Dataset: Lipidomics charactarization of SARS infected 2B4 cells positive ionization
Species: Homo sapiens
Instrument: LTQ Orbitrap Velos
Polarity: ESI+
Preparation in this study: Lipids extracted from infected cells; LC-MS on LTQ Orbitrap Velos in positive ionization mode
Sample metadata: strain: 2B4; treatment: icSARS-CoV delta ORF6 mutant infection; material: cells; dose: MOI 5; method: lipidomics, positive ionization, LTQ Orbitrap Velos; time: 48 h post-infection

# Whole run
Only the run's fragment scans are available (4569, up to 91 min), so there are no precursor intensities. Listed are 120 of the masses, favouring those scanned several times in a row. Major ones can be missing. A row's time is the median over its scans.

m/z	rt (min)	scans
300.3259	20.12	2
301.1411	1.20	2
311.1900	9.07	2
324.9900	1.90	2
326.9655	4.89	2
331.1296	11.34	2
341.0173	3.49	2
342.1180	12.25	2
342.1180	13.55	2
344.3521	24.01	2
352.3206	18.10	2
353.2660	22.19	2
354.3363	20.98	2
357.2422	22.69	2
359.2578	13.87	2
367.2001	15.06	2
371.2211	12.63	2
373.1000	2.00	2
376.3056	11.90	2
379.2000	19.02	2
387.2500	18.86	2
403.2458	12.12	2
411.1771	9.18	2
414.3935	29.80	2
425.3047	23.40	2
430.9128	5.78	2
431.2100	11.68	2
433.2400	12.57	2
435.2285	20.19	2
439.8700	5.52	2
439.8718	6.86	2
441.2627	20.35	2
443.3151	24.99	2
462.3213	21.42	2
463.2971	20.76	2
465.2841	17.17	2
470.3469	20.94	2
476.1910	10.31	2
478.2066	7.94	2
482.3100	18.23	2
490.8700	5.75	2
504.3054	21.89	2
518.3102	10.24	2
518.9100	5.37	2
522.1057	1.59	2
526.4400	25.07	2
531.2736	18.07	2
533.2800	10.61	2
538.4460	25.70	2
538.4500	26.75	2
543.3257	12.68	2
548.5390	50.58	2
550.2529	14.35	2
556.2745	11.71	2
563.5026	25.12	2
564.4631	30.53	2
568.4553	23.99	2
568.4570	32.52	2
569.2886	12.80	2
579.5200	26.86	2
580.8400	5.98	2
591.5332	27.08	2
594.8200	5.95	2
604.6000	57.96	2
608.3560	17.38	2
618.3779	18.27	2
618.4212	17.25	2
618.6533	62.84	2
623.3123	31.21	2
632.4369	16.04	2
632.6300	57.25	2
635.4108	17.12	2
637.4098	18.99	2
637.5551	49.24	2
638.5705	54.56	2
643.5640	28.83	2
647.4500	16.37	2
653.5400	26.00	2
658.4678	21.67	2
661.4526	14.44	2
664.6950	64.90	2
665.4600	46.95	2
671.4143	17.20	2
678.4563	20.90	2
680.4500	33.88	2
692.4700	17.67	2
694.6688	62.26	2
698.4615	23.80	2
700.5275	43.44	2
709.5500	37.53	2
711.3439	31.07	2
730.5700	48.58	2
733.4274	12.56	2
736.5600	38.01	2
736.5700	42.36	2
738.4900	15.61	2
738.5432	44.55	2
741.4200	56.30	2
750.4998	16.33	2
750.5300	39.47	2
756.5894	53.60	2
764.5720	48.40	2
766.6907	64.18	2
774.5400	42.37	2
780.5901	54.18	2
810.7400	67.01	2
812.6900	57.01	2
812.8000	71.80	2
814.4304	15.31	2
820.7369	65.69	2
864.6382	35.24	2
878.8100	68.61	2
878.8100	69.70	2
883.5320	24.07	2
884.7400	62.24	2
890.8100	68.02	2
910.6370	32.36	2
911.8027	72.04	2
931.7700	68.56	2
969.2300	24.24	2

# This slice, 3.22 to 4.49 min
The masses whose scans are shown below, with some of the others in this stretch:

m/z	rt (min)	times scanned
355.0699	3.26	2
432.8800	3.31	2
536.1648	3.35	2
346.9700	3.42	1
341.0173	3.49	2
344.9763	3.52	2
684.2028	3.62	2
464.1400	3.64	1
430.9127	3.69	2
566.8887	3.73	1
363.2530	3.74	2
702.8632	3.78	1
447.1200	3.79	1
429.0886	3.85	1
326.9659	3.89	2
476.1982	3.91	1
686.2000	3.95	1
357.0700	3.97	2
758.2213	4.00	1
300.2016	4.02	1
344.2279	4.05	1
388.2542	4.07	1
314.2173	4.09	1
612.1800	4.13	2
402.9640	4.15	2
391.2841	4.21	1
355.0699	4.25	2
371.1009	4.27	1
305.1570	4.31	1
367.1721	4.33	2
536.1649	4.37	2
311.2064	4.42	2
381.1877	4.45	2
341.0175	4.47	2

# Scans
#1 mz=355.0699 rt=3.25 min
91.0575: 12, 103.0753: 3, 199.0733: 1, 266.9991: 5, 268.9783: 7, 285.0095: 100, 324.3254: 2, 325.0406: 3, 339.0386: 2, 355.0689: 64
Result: Reads as siloxane background ion. (p = 0.95)

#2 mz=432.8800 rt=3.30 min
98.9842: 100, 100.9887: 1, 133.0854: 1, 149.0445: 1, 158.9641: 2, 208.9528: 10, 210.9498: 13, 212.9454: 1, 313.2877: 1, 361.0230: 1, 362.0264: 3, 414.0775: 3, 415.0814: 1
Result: Reads as inorganic or metal-containing ion. (p = 0.80)

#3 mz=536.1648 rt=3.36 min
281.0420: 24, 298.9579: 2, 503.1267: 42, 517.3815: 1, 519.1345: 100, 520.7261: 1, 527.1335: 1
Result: Reads as siloxane background ion. This scan alone may not settle the call. (p = 0.93)

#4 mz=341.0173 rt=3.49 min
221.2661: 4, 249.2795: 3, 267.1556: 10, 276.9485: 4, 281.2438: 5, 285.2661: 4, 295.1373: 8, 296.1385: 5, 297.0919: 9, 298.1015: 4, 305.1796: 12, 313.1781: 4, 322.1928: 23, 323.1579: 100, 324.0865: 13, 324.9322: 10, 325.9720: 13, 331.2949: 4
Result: Reads as inorganic or metal-containing ion. This scan alone may not settle the call. (p = 0.78)

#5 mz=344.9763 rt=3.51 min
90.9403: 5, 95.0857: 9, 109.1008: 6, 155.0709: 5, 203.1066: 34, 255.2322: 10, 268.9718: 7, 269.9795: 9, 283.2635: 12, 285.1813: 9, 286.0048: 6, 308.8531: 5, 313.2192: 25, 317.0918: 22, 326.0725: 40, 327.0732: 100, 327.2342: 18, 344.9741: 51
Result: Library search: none. No confident formula. Fragments with one fitting formula: 109.1008 C8H13+, 95.0857 C7H11+.

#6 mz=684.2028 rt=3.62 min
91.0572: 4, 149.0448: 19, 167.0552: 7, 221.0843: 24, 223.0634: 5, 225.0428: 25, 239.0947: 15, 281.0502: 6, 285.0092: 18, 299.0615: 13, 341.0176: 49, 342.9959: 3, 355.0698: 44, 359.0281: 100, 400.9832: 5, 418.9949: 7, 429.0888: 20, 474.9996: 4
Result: Reads as siloxane background ion. (p = 0.95)

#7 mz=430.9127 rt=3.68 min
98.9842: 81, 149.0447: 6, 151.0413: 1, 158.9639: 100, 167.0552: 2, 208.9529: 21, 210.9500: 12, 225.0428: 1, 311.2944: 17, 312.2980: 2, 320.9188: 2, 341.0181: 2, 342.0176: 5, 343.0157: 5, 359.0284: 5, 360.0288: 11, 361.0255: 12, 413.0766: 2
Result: Reads as salt cluster ion. (p = 0.62)

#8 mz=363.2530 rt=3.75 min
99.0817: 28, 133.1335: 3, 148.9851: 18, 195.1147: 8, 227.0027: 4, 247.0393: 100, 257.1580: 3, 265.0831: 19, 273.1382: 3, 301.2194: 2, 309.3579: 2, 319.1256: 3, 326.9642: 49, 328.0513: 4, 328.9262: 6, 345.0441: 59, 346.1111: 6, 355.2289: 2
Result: Best ion formula, uncertain: C22H35O4+. This scan alone may not settle the call. Some main peaks are unassigned, so the spectrum may be mixed.

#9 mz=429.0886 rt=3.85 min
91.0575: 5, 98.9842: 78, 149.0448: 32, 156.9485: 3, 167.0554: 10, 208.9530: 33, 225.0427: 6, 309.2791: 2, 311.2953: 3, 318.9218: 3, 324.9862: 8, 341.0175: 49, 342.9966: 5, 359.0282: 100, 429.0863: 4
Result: Reads as siloxane background ion. (p = 0.95)

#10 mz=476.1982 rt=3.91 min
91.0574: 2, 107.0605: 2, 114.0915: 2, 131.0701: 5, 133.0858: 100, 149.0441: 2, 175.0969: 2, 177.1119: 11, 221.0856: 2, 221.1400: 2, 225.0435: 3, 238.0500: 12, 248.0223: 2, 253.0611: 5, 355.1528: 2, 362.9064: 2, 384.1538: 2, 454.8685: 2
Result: Reads as siloxane background ion. This scan alone may not settle the call. (p = 0.93)

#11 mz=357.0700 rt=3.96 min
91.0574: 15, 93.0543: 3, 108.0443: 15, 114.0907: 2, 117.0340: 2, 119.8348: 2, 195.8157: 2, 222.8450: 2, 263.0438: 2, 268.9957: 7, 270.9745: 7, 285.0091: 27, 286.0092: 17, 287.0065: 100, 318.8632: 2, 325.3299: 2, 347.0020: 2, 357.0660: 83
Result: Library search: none. Formula candidates: C18H14FN2O3S+, score 0.15. Fragments with one fitting formula: 108.0443 C6H6NO+.

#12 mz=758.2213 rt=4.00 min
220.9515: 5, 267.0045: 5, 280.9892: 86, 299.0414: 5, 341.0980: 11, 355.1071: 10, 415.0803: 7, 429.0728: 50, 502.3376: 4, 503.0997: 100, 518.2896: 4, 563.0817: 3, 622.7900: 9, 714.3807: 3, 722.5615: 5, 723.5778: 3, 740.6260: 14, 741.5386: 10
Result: Reads as siloxane background ion. This scan alone may not settle the call. (p = 0.93)

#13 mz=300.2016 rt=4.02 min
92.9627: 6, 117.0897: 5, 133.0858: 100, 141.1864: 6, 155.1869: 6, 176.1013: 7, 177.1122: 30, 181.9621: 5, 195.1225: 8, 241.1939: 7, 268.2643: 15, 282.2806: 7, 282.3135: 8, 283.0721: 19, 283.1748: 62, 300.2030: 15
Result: Tentatively Hexaethylene glycol, OCCOCCOCCOCCOCCOCCO (C12H26O7, [M+NH4]+). This scan alone may not settle the call. (p = 0.57).
Fragment ions:
- 133.0858 C6H13O3+
- 195.1225 C8H19O5+
- 283.1748 C12H27O7+ loss of NH3
- 300.2030 C12H30NO7+ (precursor)
Candidates for C12H26O7 [M+NH4]+, with the chance of each:
- Hexaethylene glycol, OCCOCCOCCOCCOCCOCCO 57%
- something else 43%

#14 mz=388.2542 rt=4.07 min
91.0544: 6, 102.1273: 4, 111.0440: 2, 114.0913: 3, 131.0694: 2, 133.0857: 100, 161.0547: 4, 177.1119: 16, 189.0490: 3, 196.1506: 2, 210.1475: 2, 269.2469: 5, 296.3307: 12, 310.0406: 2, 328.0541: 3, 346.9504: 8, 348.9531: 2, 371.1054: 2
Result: Likely Octaethylene glycol, OCCOCCOCCOCCOCCOCCOCCOCCO (C16H34O9, [M+NH4]+). (p = 0.82).
Fragment ions:
- 91.0544 C7H7+
- 133.0857 C6H13O3+
- 177.1119 C8H17O4+
Candidates for C16H34O9 [M+NH4]+, with the chance of each:
- Octaethylene glycol, OCCOCCOCCOCCOCCOCCOCCOCCO 82%
- something else 18%

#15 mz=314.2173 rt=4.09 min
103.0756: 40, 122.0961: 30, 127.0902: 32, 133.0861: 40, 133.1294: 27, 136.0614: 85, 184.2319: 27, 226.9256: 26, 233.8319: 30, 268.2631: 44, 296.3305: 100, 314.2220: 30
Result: The ion is C13H32NO7+. This scan alone may not settle the call.

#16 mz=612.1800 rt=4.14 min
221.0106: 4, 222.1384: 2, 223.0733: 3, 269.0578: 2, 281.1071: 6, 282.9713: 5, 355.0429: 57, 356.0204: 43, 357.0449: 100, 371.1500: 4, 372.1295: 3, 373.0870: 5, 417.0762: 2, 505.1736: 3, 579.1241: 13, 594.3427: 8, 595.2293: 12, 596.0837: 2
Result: Reads as siloxane background ion. This scan alone may not settle the call. (p = 0.90)

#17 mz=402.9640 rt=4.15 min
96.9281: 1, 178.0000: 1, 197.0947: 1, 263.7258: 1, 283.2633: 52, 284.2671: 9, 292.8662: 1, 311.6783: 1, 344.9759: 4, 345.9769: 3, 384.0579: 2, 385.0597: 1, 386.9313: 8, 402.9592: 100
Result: Reads as inorganic or metal-containing ion. This scan alone may not settle the call. (p = 0.69)

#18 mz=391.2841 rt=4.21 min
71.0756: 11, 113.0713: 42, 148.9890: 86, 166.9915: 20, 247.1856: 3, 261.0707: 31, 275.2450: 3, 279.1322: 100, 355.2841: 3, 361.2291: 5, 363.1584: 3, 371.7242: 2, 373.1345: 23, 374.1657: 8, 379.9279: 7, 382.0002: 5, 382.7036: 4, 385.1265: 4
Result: Best ion formula, uncertain: C24H39O4+. This scan alone may not settle the call. Some main peaks are unassigned, so the spectrum may be mixed.

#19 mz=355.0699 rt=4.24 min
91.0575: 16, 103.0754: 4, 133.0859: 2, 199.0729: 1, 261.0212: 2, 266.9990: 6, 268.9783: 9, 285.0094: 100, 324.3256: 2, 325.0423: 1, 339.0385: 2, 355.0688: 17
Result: Reads as siloxane background ion. (p = 0.95)

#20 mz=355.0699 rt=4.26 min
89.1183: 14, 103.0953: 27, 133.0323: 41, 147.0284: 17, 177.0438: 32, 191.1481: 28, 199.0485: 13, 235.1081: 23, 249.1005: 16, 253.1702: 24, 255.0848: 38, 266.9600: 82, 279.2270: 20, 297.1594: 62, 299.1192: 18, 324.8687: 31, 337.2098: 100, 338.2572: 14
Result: Reads as siloxane background ion. This scan alone may not settle the call. (p = 0.93)

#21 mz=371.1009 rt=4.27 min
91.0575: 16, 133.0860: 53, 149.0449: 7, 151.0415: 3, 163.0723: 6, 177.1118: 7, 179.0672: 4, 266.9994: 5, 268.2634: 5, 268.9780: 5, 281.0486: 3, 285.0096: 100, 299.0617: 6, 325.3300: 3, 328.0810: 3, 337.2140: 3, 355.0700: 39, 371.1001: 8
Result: Reads as siloxane background ion. This scan alone may not settle the call. (p = 0.93)

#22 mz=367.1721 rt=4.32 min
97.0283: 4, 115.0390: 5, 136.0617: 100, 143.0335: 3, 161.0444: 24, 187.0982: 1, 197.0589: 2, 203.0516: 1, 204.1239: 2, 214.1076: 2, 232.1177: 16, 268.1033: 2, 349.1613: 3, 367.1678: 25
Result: Ion C15H23N6O5+, likely [M+H]+ of C15H22N6O5; structure open. (p = 0.99). Likely class: Purine nucleosides.
Fragment ions:
- 97.0283 C5H5O2+
- 115.0390 C5H7O3+
- 136.0617 C5H6N5+
- 161.0444 C6H9O5+
- 232.1177 C10H18NO5+
Candidates for C15H22N6O5 [M+H]+, with the chance of each:
- CC(C)C(N)C(=O)OC1C(CO)OC(n2cnc3c(N)ncnc32)C1O (in silico) 7%
- CC(C)C(N)C(=O)OC1C(O)C(CO)OC1n1cnc2c(N)ncnc21 (in silico) 6%
- something else 87%

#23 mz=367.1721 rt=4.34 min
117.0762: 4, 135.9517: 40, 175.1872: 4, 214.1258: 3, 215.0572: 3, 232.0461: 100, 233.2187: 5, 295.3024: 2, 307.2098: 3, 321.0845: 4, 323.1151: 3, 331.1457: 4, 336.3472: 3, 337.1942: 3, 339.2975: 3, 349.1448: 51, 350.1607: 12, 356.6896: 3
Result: The ion is C15H23N6O5+. This scan alone may not settle the call. Some main peaks are unassigned, so the spectrum may be mixed.

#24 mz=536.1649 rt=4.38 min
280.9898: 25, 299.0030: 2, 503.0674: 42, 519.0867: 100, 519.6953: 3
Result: Reads as siloxane background ion. This scan alone may not settle the call. (p = 0.93)

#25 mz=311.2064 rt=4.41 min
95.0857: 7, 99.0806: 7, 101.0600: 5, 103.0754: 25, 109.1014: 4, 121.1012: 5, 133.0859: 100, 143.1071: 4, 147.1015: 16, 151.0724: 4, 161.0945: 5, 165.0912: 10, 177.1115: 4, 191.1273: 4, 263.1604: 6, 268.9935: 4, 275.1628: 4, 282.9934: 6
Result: Ion C14H31O7+, likely [M+H]+ of C14H30O7; structure open. (p = 0.85).
Fragment ions:
- 95.0857 C7H11+
- 99.0806 C6H11O+
- 101.0600 C5H9O2+
- 103.0754 C5H11O2+
- 121.1012 C9H13+
- 133.0859 C6H13O3+
- 143.1071 C8H15O2+
- 147.1015 C7H15O3+
- 165.0912 C10H13O2+
- 177.1115 C8H17O4+
Candidates for C14H30O7 [M+H]+, with the chance of each:
- COCCOCCOCCOCCOCCOCCOC 24%
- OCCCOCCOCCOCCOCCOCCCO 6%
- CC(O)COC(C)COCCOCCOCCOCCO (in silico) 3%
- CC(O)COCCOCCOCCOCCOCC(C)O (in silico) 3%
- something else 64%

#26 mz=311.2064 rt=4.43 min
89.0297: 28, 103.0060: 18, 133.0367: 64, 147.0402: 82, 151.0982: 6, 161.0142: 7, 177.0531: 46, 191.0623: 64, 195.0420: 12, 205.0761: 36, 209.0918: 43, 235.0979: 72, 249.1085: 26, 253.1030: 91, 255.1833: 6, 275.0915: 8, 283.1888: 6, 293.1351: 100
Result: Best ion formula, uncertain: C14H31O7+. This scan alone may not settle the call. Some main peaks are unassigned, so the spectrum may be mixed.

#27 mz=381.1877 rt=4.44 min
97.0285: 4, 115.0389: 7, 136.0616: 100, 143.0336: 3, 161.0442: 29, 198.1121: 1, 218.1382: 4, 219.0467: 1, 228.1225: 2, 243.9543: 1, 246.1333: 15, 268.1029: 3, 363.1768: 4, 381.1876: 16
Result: Ion C16H25N6O5+, likely [M+H]+ of C16H24N6O5; structure open. (p = 0.97). Likely class: Purine nucleosides.
Fragment ions:
- 97.0285 C5H5O2+
- 115.0389 C5H7O3+
- 136.0616 C5H6N5+
- 161.0442 C6H9O5+
- 218.1382 C10H20NO4+
- 246.1333 C11H20NO5+
- 381.1876 C16H25N6O5+ (precursor)

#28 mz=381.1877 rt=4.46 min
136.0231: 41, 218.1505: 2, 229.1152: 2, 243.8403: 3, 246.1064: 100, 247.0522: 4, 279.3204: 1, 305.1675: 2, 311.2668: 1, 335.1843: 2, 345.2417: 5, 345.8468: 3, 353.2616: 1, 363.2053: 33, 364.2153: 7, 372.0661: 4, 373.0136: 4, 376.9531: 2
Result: Ion C16H25N6O5+, likely [M+H]+ of C16H24N6O5; structure open. (p = 0.90). Likely class: Purine nucleosides. This scan alone may not settle the call.
Fragment ions:
- 136.0231 C3H6NO5+
- 246.1064 C7H14N6O4+•

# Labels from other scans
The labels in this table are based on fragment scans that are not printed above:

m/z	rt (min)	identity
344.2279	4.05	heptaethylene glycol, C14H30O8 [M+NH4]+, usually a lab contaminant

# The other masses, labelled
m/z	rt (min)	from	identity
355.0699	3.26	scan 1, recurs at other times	probably a siloxane background ion (perhaps background, or a peak's tail)
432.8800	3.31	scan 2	probably an inorganic or metal-containing ion
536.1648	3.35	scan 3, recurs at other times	probably a siloxane background ion (perhaps background, or a peak's tail)
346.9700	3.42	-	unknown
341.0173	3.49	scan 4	probably an inorganic or metal-containing ion
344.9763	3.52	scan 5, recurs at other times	unknown (perhaps background, or a peak's tail)
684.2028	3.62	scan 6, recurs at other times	probably a siloxane background ion (perhaps background, or a peak's tail)
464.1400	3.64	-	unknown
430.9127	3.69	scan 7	probably a salt cluster ion
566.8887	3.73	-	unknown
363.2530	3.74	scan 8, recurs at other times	tentatively C22H35O4+ (the spectrum may be mixed) (perhaps background, or a peak's tail)
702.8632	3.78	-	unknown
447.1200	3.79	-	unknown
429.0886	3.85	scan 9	probably a siloxane background ion
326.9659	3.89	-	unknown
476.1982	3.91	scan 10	probably a siloxane background ion
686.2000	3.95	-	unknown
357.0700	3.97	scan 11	unknown
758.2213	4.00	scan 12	probably a siloxane background ion
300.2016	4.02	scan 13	tentatively Hexaethylene glycol, C12H26O7 [M+NH4]+, usually a lab contaminant
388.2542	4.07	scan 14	likely Octaethylene glycol, C16H34O9 [M+NH4]+, usually a lab contaminant
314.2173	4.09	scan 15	probably C13H32NO7+
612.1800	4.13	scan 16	probably a siloxane background ion
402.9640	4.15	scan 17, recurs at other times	probably an inorganic or metal-containing ion (perhaps background, or a peak's tail)
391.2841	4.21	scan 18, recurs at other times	tentatively C24H39O4+ (the spectrum may be mixed) (perhaps background, or a peak's tail)
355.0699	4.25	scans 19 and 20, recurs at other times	probably a siloxane background ion (perhaps background, or a peak's tail)
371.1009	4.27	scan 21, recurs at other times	probably a siloxane background ion (perhaps background, or a peak's tail)
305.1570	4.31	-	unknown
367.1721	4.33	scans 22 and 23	probably C15H22N6O5 [M+H]+
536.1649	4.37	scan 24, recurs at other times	probably a siloxane background ion (perhaps background, or a peak's tail)
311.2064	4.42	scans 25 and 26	probably C14H30O7 [M+H]+
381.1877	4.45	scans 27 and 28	probably C16H24N6O5 [M+H]+
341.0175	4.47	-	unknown